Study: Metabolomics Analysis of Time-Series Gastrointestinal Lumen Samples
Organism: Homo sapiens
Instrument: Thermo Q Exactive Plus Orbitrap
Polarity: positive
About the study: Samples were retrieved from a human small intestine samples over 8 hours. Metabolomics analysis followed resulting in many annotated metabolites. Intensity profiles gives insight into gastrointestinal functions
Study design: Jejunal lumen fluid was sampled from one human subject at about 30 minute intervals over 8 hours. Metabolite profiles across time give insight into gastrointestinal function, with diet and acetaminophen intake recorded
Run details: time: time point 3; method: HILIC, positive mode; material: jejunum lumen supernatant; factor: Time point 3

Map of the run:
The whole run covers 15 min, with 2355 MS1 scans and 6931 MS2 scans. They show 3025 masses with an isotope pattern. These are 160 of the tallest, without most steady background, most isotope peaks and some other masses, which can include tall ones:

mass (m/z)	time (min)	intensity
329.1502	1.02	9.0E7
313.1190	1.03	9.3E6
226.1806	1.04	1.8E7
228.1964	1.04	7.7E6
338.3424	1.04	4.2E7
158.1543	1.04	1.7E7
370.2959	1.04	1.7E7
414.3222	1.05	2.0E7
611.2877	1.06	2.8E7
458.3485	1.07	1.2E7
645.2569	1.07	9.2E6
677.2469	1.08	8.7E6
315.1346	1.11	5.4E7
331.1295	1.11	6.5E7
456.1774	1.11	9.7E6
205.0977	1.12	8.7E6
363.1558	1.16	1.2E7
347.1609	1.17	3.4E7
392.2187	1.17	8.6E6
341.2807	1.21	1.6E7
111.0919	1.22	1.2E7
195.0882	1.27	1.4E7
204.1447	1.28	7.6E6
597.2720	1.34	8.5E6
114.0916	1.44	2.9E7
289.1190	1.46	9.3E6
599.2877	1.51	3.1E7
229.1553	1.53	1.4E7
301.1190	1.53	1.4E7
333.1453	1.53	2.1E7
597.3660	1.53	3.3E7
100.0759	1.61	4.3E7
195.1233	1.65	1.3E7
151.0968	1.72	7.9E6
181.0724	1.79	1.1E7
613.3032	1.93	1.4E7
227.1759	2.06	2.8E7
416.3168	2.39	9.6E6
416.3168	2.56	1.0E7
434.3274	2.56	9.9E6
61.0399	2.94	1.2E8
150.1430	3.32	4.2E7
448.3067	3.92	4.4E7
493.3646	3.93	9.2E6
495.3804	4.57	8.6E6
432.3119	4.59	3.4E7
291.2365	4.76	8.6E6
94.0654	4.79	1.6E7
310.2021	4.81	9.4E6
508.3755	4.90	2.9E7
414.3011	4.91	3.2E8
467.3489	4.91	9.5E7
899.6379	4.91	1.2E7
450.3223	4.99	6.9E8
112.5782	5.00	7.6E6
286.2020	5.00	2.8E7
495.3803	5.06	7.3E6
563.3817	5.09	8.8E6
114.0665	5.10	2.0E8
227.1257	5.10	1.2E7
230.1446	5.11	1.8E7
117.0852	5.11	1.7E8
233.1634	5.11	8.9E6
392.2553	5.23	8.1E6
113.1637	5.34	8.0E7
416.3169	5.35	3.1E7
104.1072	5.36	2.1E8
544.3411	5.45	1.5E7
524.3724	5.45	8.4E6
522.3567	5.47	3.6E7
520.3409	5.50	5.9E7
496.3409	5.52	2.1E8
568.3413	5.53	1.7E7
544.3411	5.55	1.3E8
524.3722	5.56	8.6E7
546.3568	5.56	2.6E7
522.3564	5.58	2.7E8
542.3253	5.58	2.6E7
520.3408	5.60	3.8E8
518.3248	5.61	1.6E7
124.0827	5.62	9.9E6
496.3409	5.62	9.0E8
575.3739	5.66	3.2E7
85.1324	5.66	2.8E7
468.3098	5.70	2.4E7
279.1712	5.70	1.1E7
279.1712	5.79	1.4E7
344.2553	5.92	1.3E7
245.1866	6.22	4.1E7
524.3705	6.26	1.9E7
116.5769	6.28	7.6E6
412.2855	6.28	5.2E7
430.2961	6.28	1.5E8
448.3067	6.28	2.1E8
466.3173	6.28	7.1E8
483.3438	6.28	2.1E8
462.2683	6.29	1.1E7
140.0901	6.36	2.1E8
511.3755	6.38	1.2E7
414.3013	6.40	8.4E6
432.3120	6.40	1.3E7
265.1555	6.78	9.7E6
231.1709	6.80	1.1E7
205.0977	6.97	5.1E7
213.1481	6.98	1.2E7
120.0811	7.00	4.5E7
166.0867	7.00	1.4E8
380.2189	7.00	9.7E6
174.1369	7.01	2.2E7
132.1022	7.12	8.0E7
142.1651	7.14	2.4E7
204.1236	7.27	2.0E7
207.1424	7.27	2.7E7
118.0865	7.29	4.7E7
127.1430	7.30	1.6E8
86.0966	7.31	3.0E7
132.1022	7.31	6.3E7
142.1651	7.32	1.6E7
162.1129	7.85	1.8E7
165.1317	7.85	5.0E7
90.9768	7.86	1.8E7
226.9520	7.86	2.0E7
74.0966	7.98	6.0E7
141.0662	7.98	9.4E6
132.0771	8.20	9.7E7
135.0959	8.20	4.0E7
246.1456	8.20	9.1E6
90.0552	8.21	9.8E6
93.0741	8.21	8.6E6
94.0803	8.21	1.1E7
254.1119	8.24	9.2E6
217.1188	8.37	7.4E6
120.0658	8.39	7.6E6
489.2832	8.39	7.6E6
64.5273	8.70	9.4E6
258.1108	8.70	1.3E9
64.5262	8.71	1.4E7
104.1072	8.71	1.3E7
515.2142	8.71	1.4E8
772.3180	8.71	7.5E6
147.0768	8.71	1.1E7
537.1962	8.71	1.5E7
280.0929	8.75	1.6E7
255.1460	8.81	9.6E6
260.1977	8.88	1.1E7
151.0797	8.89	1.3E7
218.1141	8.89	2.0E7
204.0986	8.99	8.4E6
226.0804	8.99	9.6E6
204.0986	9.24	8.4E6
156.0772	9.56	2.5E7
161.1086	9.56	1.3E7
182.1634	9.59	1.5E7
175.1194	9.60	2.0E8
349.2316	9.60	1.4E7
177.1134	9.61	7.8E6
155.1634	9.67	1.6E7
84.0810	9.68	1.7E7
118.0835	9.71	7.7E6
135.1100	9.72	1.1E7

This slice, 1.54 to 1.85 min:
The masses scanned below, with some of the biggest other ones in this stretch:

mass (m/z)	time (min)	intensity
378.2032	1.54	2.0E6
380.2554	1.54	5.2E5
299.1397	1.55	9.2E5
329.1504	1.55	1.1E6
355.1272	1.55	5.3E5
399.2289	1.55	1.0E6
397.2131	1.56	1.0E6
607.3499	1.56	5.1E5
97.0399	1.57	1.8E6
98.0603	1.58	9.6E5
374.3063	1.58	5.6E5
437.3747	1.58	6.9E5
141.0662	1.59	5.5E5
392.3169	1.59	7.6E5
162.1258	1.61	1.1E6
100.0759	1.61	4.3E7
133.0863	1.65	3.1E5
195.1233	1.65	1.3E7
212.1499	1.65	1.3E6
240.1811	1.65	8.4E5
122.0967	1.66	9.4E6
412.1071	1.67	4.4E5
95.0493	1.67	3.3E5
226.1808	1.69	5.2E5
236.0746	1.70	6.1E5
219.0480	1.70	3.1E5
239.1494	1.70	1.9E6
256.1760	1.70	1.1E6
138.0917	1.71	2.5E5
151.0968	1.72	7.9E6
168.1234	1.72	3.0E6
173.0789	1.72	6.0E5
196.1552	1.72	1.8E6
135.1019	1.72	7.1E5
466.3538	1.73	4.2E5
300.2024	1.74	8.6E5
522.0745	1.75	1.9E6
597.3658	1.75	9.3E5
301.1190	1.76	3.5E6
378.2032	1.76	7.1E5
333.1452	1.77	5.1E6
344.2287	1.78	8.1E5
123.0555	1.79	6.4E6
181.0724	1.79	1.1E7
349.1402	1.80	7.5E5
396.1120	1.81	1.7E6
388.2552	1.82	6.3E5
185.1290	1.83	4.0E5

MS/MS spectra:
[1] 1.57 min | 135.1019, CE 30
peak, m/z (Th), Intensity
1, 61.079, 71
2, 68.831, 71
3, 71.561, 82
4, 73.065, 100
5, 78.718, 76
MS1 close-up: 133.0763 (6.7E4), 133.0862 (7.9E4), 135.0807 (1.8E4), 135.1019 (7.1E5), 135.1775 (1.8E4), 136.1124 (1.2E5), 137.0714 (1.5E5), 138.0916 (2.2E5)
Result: Composition C6H15O3+; not identified further. A better scan would help confirm this. Much of the strong signal is not assigned to this ion.

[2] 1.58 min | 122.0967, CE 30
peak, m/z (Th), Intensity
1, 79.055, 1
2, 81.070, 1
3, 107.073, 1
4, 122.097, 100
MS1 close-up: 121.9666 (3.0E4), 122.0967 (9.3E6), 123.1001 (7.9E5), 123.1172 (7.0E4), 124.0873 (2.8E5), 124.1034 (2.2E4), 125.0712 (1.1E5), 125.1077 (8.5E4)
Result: Composition C8H12N+; not identified further.
Fragment ions: 79.055 = C6H7+ (C2H5N lost); 81.070 = C6H9+ (C2H3N lost); 107.073 = C7H9N+•; 122.097 = C8H12N+ (precursor)

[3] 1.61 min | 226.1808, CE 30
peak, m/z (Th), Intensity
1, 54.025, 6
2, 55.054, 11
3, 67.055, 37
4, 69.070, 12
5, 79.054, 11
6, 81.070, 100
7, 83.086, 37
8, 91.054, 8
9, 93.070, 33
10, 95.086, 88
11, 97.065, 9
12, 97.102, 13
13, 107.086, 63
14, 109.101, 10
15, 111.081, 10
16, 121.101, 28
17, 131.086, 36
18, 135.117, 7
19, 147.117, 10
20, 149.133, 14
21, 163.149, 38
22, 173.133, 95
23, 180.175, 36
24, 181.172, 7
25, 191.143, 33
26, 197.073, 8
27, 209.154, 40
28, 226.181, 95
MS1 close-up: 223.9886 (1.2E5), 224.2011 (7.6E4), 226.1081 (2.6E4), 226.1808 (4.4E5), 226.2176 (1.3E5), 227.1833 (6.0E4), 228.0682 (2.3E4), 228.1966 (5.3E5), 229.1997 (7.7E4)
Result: Composition C13H24NO2+; not identified further.
Fragment ions: 55.054 = C4H7+; 67.055 = C5H7+; 69.070 = C5H9+; 79.054 = C6H7+; 81.070 = C6H9+; 83.086 = C6H11+; 91.054 = C7H7+; 93.070 = C7H9+; 95.086 = C7H11+; 97.065 = C6H9O+; 97.102 = C7H13+; 107.086 = C8H11+; 109.101 = C8H13+; 111.081 = C7H11O+; 121.101 = C9H13+; 131.086 = C10H11+; 135.117 = C10H15+ (C3H9NO2 lost); 147.117 = C11H15+; 149.133 = C11H17+ (C2H7NO2 lost); 163.149 = C12H19+ (CH5NO2 lost); 173.133 = C13H17+ (2 H2O + NH3 lost); 180.175 = C12H22N+ (CH2O2 lost); 191.143 = C13H19O+ (H2O + NH3 lost); 209.154 = C13H21O2+ (NH3 lost); 226.181 = C13H24NO2+ (precursor)

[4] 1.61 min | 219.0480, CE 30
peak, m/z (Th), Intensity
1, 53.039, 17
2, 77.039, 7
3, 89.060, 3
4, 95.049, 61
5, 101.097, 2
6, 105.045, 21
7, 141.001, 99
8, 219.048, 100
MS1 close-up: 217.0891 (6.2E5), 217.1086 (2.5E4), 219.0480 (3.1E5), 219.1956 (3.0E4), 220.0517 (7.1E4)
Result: Ion C12H11O2S+, likely [M+H]+ of C12H10O2S; structure open. Class: Benzene and substituted derivatives.
Chance of each structure for C12H10O2S [M+H]+: Diphenylsulfone, O=S(=O)(c1ccccc1)c1ccccc1 45%; something else 55%
Fragment ions: 53.039 = C4H5+; 77.039 = C6H5+; 95.049 = C6H7O+; 141.001 = C6H5O2S+ (C6H6 lost); 219.048 = C12H11O2S+ (precursor)

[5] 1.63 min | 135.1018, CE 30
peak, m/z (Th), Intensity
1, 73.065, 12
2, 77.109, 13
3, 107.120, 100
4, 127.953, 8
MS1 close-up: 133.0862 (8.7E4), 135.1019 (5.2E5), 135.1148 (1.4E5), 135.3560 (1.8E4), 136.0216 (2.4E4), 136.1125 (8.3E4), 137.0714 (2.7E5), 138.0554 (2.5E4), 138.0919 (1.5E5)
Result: Ion formula probably C6H15O3+. A better scan would help confirm this. Much of the strong signal is not assigned to this ion.

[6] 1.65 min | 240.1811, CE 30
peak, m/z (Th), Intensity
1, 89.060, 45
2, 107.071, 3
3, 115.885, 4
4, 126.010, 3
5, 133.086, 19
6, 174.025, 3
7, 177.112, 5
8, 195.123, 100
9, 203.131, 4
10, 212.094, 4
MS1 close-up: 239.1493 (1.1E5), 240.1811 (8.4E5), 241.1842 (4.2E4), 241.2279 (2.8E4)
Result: Likely 3,6,9,12-Tetraoxatetradecan-1-ol, CCOCCOCCOCCOCCO (C10H22O5, [M+NH4]+).
Chance of each structure for C10H22O5 [M+NH4]+: 3,6,9,12-Tetraoxatetradecan-1-ol, CCOCCOCCOCCOCCO 72%; something else 28%
Fragment ions: 89.060 = C4H9O2+; 177.112 = C8H17O4+; 195.123 = C8H19O5+ (C2H7N lost)

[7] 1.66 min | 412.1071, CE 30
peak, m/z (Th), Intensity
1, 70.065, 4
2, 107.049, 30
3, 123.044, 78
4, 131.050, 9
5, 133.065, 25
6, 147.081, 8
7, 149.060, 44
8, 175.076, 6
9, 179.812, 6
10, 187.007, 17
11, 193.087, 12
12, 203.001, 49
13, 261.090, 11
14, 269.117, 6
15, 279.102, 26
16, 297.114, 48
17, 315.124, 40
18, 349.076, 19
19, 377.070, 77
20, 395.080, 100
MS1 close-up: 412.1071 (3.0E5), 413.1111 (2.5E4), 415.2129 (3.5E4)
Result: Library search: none. Formula: undetermined. Losses from the precursor: NH3 to 395.080, H2O + NH3 to 377.070. Small ions: 133.065 C9H9O+, 123.044 C7H7O2+, 107.049 C7H7O+.

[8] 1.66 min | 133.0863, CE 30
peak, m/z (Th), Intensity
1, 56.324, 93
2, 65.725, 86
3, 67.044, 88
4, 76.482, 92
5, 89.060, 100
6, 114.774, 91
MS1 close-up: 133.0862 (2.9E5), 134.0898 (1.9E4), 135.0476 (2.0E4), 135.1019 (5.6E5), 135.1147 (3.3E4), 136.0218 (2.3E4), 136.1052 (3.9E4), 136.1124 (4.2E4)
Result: Composition C6H13O3+; not identified further. A better scan would help confirm this. Much of the strong signal is not assigned to this ion.

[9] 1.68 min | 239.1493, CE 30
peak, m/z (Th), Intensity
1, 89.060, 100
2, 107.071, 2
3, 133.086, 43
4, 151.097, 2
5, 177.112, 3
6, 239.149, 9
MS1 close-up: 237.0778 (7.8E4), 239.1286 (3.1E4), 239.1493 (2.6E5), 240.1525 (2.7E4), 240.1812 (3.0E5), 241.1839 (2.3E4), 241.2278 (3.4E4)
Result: Composition C10H23O6+; not identified further. Class: Organooxygen compounds.
Fragment ions: 89.060 = C4H9O2+; 133.086 = C6H13O3+; 239.149 = C10H23O6+ (precursor)

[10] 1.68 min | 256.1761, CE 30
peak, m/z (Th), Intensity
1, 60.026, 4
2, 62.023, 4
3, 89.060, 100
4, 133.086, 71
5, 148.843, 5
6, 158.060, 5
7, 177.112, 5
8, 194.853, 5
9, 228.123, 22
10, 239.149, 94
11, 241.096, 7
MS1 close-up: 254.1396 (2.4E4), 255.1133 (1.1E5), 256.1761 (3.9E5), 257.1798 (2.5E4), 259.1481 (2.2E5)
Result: Likely pentaethylene glycol, OCCOCCOCCOCCOCCO (C10H22O6, [M+NH4]+). Class: Organooxygen compounds.
Chance of each structure for C10H22O6 [M+NH4]+: pentaethylene glycol, OCCOCCOCCOCCOCCO 89%; something else 11%
Fragment ions: 89.060 = C4H9O2+; 133.086 = C6H13O3+; 177.112 = C8H17O4+; 239.149 = C10H23O6+ (NH3 lost)

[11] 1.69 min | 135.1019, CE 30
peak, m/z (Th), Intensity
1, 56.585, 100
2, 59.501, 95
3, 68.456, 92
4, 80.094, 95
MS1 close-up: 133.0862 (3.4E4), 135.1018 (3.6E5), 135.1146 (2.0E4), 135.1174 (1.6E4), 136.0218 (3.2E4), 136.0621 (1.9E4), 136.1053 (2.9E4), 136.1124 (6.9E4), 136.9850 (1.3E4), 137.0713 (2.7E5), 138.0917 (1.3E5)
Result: Composition C6H15O3+; not identified further. A better scan would help confirm this. Much of the strong signal is not assigned to this ion.

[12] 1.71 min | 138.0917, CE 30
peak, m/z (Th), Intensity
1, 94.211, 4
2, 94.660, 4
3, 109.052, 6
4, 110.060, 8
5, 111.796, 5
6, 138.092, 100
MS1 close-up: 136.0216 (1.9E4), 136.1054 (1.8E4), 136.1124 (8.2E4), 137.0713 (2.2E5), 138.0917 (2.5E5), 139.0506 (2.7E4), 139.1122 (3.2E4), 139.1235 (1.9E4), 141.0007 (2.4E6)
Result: Ion C8H12NO+, likely [M+H]+ of C8H11NO; structure open.
Chance of each structure for C8H11NO [M+H]+: p-phenetidine, CCOc1ccc(N)cc1 11%; 4-(ethylamino)phenol, CCNc1ccc(O)cc1 5%; 2-(ethylamino)phenol, CCNc1ccccc1O 3%; something else 81%
Fragment ions: 109.052 = C6H7NO+•; 110.060 = C6H8NO+ (C2H4 lost); 138.092 = C8H12NO+ (precursor)

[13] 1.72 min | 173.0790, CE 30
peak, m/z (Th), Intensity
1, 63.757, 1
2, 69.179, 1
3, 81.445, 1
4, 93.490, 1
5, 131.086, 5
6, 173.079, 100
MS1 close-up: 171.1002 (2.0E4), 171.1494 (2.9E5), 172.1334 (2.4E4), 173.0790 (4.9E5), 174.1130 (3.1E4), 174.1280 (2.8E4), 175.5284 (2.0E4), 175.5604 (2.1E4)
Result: Composition C6H14NaO4+; not identified further. Another ion of the same compound would help confirm this.

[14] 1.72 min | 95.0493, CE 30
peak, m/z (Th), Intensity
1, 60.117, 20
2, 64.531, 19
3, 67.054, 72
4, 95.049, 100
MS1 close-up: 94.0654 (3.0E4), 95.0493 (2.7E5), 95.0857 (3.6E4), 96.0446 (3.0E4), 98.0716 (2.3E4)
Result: Composition C6H7O+; not identified further. A better scan would help confirm this.
Fragment ions: 67.054 = C5H7+ (CO lost); 95.049 = C6H7O+ (precursor)

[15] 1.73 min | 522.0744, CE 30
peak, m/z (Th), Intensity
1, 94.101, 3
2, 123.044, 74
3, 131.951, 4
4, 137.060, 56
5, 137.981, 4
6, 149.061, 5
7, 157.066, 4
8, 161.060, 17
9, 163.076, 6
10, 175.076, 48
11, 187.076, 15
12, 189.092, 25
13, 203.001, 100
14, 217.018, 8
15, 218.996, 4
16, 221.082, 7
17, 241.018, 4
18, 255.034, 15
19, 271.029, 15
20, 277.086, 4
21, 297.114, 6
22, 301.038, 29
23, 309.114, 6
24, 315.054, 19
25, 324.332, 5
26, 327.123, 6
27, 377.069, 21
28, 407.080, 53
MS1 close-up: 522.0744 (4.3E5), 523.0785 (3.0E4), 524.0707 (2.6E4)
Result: Ion C19H24NO12S2+, likely [M+NH4]+ of C19H20O12S2; structure open.
Chance of each structure for C19H20O12S2 [M+NH4]+: COc1cc(C2OCC3C(c4ccc(OS(=O)(=O)O)c(O)c4)OCC23)ccc1OS(=O)(=O)O (in silico) 9%; COc1cc(C2OCC3C(c4ccc(O)c(OS(=O)(=O)O)c4)OCC23)ccc1OS(=O)(=O)O (in silico) 6%; something else 85%
Fragment ions: 123.044 = C7H7O2+; 137.060 = C8H9O2+; 149.061 = C9H9O2+; 157.066 = C11H9O+; 161.060 = C10H9O2+; 163.076 = C10H11O2+; 175.076 = C11H11O2+; 187.076 = C12H11O2+; 189.092 = C12H13O2+; 203.001 = C7H7O5S+; 218.996 = C7H7O6S+; 221.082 = C12H13O4+; 241.018 = C10H9O5S+; 271.029 = C11H11O6S+; 277.086 = C18H13O3+; 301.038 = C12H13O7S+; 315.054 = C13H15O7S+; 377.069 = C18H17O7S+

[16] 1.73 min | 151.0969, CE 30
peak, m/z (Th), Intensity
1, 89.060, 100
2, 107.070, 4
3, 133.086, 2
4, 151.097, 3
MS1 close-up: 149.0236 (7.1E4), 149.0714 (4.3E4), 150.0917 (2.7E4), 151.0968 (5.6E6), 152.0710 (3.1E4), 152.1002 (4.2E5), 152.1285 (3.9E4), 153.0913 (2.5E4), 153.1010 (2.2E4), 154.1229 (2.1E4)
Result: Appears at about the same time as scan 13, and the two masses fit one molecule, C6H14O4, as [M+Na]+ there and [M+H]+ here. Likely Triethylene glycol, OCCOCCOCCO (C6H14O4, [M+H]+). Class: Organooxygen compounds.
Chance of each structure for C6H14O4 [M+H]+: Triethylene glycol, OCCOCCOCCO 81%; something else 19%
Fragment ions: 89.060 = C4H9O2+ (C2H6O2 lost); 151.097 = C6H15O4+ (precursor)

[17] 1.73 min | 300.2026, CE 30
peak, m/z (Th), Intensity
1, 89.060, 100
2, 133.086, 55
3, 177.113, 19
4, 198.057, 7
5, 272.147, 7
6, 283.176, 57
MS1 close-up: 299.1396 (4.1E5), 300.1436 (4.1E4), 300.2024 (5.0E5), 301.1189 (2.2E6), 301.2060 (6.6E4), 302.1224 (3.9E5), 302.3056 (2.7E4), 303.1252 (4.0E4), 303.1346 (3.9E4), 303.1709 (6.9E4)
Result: [M+NH4]+ of C12H26O7: Hexaethylene glycol, OCCOCCOCCOCCOCCOCCO. Class: Organooxygen compounds.
Chance of each structure for C12H26O7 [M+NH4]+: Hexaethylene glycol, OCCOCCOCCOCCOCCOCCO 94%; something else 6%
Fragment ions: 89.060 = C4H9O2+; 133.086 = C6H13O3+; 283.176 = C12H27O7+ (NH3 lost)

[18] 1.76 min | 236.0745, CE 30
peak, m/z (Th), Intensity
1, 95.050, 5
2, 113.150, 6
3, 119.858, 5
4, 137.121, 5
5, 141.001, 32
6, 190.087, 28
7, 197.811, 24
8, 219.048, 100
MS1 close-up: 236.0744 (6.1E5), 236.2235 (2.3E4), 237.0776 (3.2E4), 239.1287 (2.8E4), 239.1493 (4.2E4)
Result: Composition C12H14NO2S+; not identified further. Class: Benzene and substituted derivatives.
Fragment ions: 95.050 = C6H7O+; 141.001 = C6H5O2S+ (C6H9N lost); 190.087 = C11H12NO2+ (CH2S lost); 219.048 = C12H11O2S+ (NH3 lost)

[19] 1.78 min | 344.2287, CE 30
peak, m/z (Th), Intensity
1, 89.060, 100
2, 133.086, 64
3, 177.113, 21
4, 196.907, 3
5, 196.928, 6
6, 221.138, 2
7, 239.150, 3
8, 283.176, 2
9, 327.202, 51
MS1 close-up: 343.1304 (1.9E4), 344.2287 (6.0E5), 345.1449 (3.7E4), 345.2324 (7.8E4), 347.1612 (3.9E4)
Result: [M+NH4]+ of C14H30O8: heptaethylene glycol, OCCOCCOCCOCCOCCOCCOCCO. Class: Organooxygen compounds.
Chance of each structure for C14H30O8 [M+NH4]+: heptaethylene glycol, OCCOCCOCCOCCOCCOCCOCCO 96%; something else 4%
Fragment ions: 89.060 = C4H9O2+; 133.086 = C6H13O3+; 177.113 = C8H17O4+; 327.202 = C14H31O8+ (NH3 lost)

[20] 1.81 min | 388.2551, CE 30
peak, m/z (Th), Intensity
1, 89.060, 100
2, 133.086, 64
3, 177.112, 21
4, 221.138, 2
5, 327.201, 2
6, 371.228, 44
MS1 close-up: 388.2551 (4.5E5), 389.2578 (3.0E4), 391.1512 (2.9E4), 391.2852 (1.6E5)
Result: [M+NH4]+ of C16H34O9: Octaethylene glycol, OCCOCCOCCOCCOCCOCCOCCOCCO. Class: Organooxygen compounds.
Chance of each structure for C16H34O9 [M+NH4]+: Octaethylene glycol, OCCOCCOCCOCCOCCOCCOCCOCCO 92%; something else 8%
Fragment ions: 89.060 = C4H9O2+; 133.086 = C6H13O3+; 177.112 = C8H17O4+; 371.228 = C16H35O9+ (NH3 lost)

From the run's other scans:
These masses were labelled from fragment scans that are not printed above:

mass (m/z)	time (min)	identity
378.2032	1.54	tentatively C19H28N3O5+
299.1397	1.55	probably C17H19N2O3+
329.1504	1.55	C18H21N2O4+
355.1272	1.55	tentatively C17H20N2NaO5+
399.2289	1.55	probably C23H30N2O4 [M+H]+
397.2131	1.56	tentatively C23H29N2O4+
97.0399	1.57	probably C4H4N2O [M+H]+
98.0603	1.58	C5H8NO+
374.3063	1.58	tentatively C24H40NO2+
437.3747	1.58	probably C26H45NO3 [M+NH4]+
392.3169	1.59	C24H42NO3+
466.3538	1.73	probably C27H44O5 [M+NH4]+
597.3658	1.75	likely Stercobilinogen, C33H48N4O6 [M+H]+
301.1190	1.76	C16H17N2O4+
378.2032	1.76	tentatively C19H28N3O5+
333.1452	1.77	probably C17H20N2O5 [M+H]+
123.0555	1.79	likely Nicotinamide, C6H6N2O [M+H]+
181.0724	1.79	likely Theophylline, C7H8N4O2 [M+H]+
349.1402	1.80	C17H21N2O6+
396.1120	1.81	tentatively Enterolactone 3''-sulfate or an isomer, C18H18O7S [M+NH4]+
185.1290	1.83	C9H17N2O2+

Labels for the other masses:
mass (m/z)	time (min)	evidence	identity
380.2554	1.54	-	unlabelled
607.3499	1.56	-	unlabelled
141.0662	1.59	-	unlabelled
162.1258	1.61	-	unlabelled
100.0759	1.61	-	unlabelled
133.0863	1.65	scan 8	probably C6H13O3+ (the spectrum may be mixed)
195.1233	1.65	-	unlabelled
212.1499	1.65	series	likely a PEG-type polymer or detergent, one of a series 44.026 Da apart in neutral mass
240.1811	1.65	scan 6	likely 3,6,9,12-Tetraoxatetradecan-1-ol, C10H22O5 [M+NH4]+, usually a lab contaminant
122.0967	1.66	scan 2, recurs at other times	C8H12N+ (perhaps background, or a peak's tail)
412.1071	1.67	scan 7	unlabelled
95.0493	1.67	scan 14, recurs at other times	probably C6H7O+ (perhaps background, or a peak's tail)
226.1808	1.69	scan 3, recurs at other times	C13H24NO2+ (perhaps background, or a peak's tail)
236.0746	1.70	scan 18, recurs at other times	C12H14NO2S+ (perhaps background, or a peak's tail)
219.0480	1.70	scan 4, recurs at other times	probably C12H10O2S [M+H]+ (perhaps background, or a peak's tail)
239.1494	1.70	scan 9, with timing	probably [M+H]+ of the molecule that gives 256.1760 (likely pentaethylene glycol), usually a lab contaminant
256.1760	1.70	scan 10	likely pentaethylene glycol, C10H22O6 [M+NH4]+, usually a lab contaminant
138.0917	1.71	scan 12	probably C8H11NO [M+H]+
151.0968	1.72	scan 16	likely Triethylene glycol, C6H14O4 [M+H]+, usually a lab contaminant
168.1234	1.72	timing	probably [M+NH4]+ of the molecule that gives 151.0968 (likely Triethylene glycol), usually a lab contaminant
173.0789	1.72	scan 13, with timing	probably [M+Na]+ of the molecule that gives 151.0968 (likely Triethylene glycol), usually a lab contaminant
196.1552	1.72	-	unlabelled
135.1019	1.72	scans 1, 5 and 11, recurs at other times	probably C6H15O3+ (the spectrum may be mixed) (perhaps background, or a peak's tail)
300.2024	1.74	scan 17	Hexaethylene glycol, C12H26O7 [M+NH4]+, usually a lab contaminant
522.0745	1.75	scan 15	probably C19H20O12S2 [M+NH4]+
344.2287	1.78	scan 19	heptaethylene glycol, C14H30O8 [M+NH4]+, usually a lab contaminant
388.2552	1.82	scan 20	Octaethylene glycol, C16H34O9 [M+NH4]+, usually a lab contaminant

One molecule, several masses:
- At 1.70 min, 2 masses probably come from one molecule, likely pentaethylene glycol (C10H22O6), usually a lab contaminant: 256.1760 [M+NH4]+ and 239.1494 [M+H]+.
- At 1.72 min, 3 masses probably come from one molecule, likely Triethylene glycol (C6H14O4), usually a lab contaminant: 151.0968 [M+H]+, 173.0789 [M+Na]+ and 168.1234 [M+NH4]+.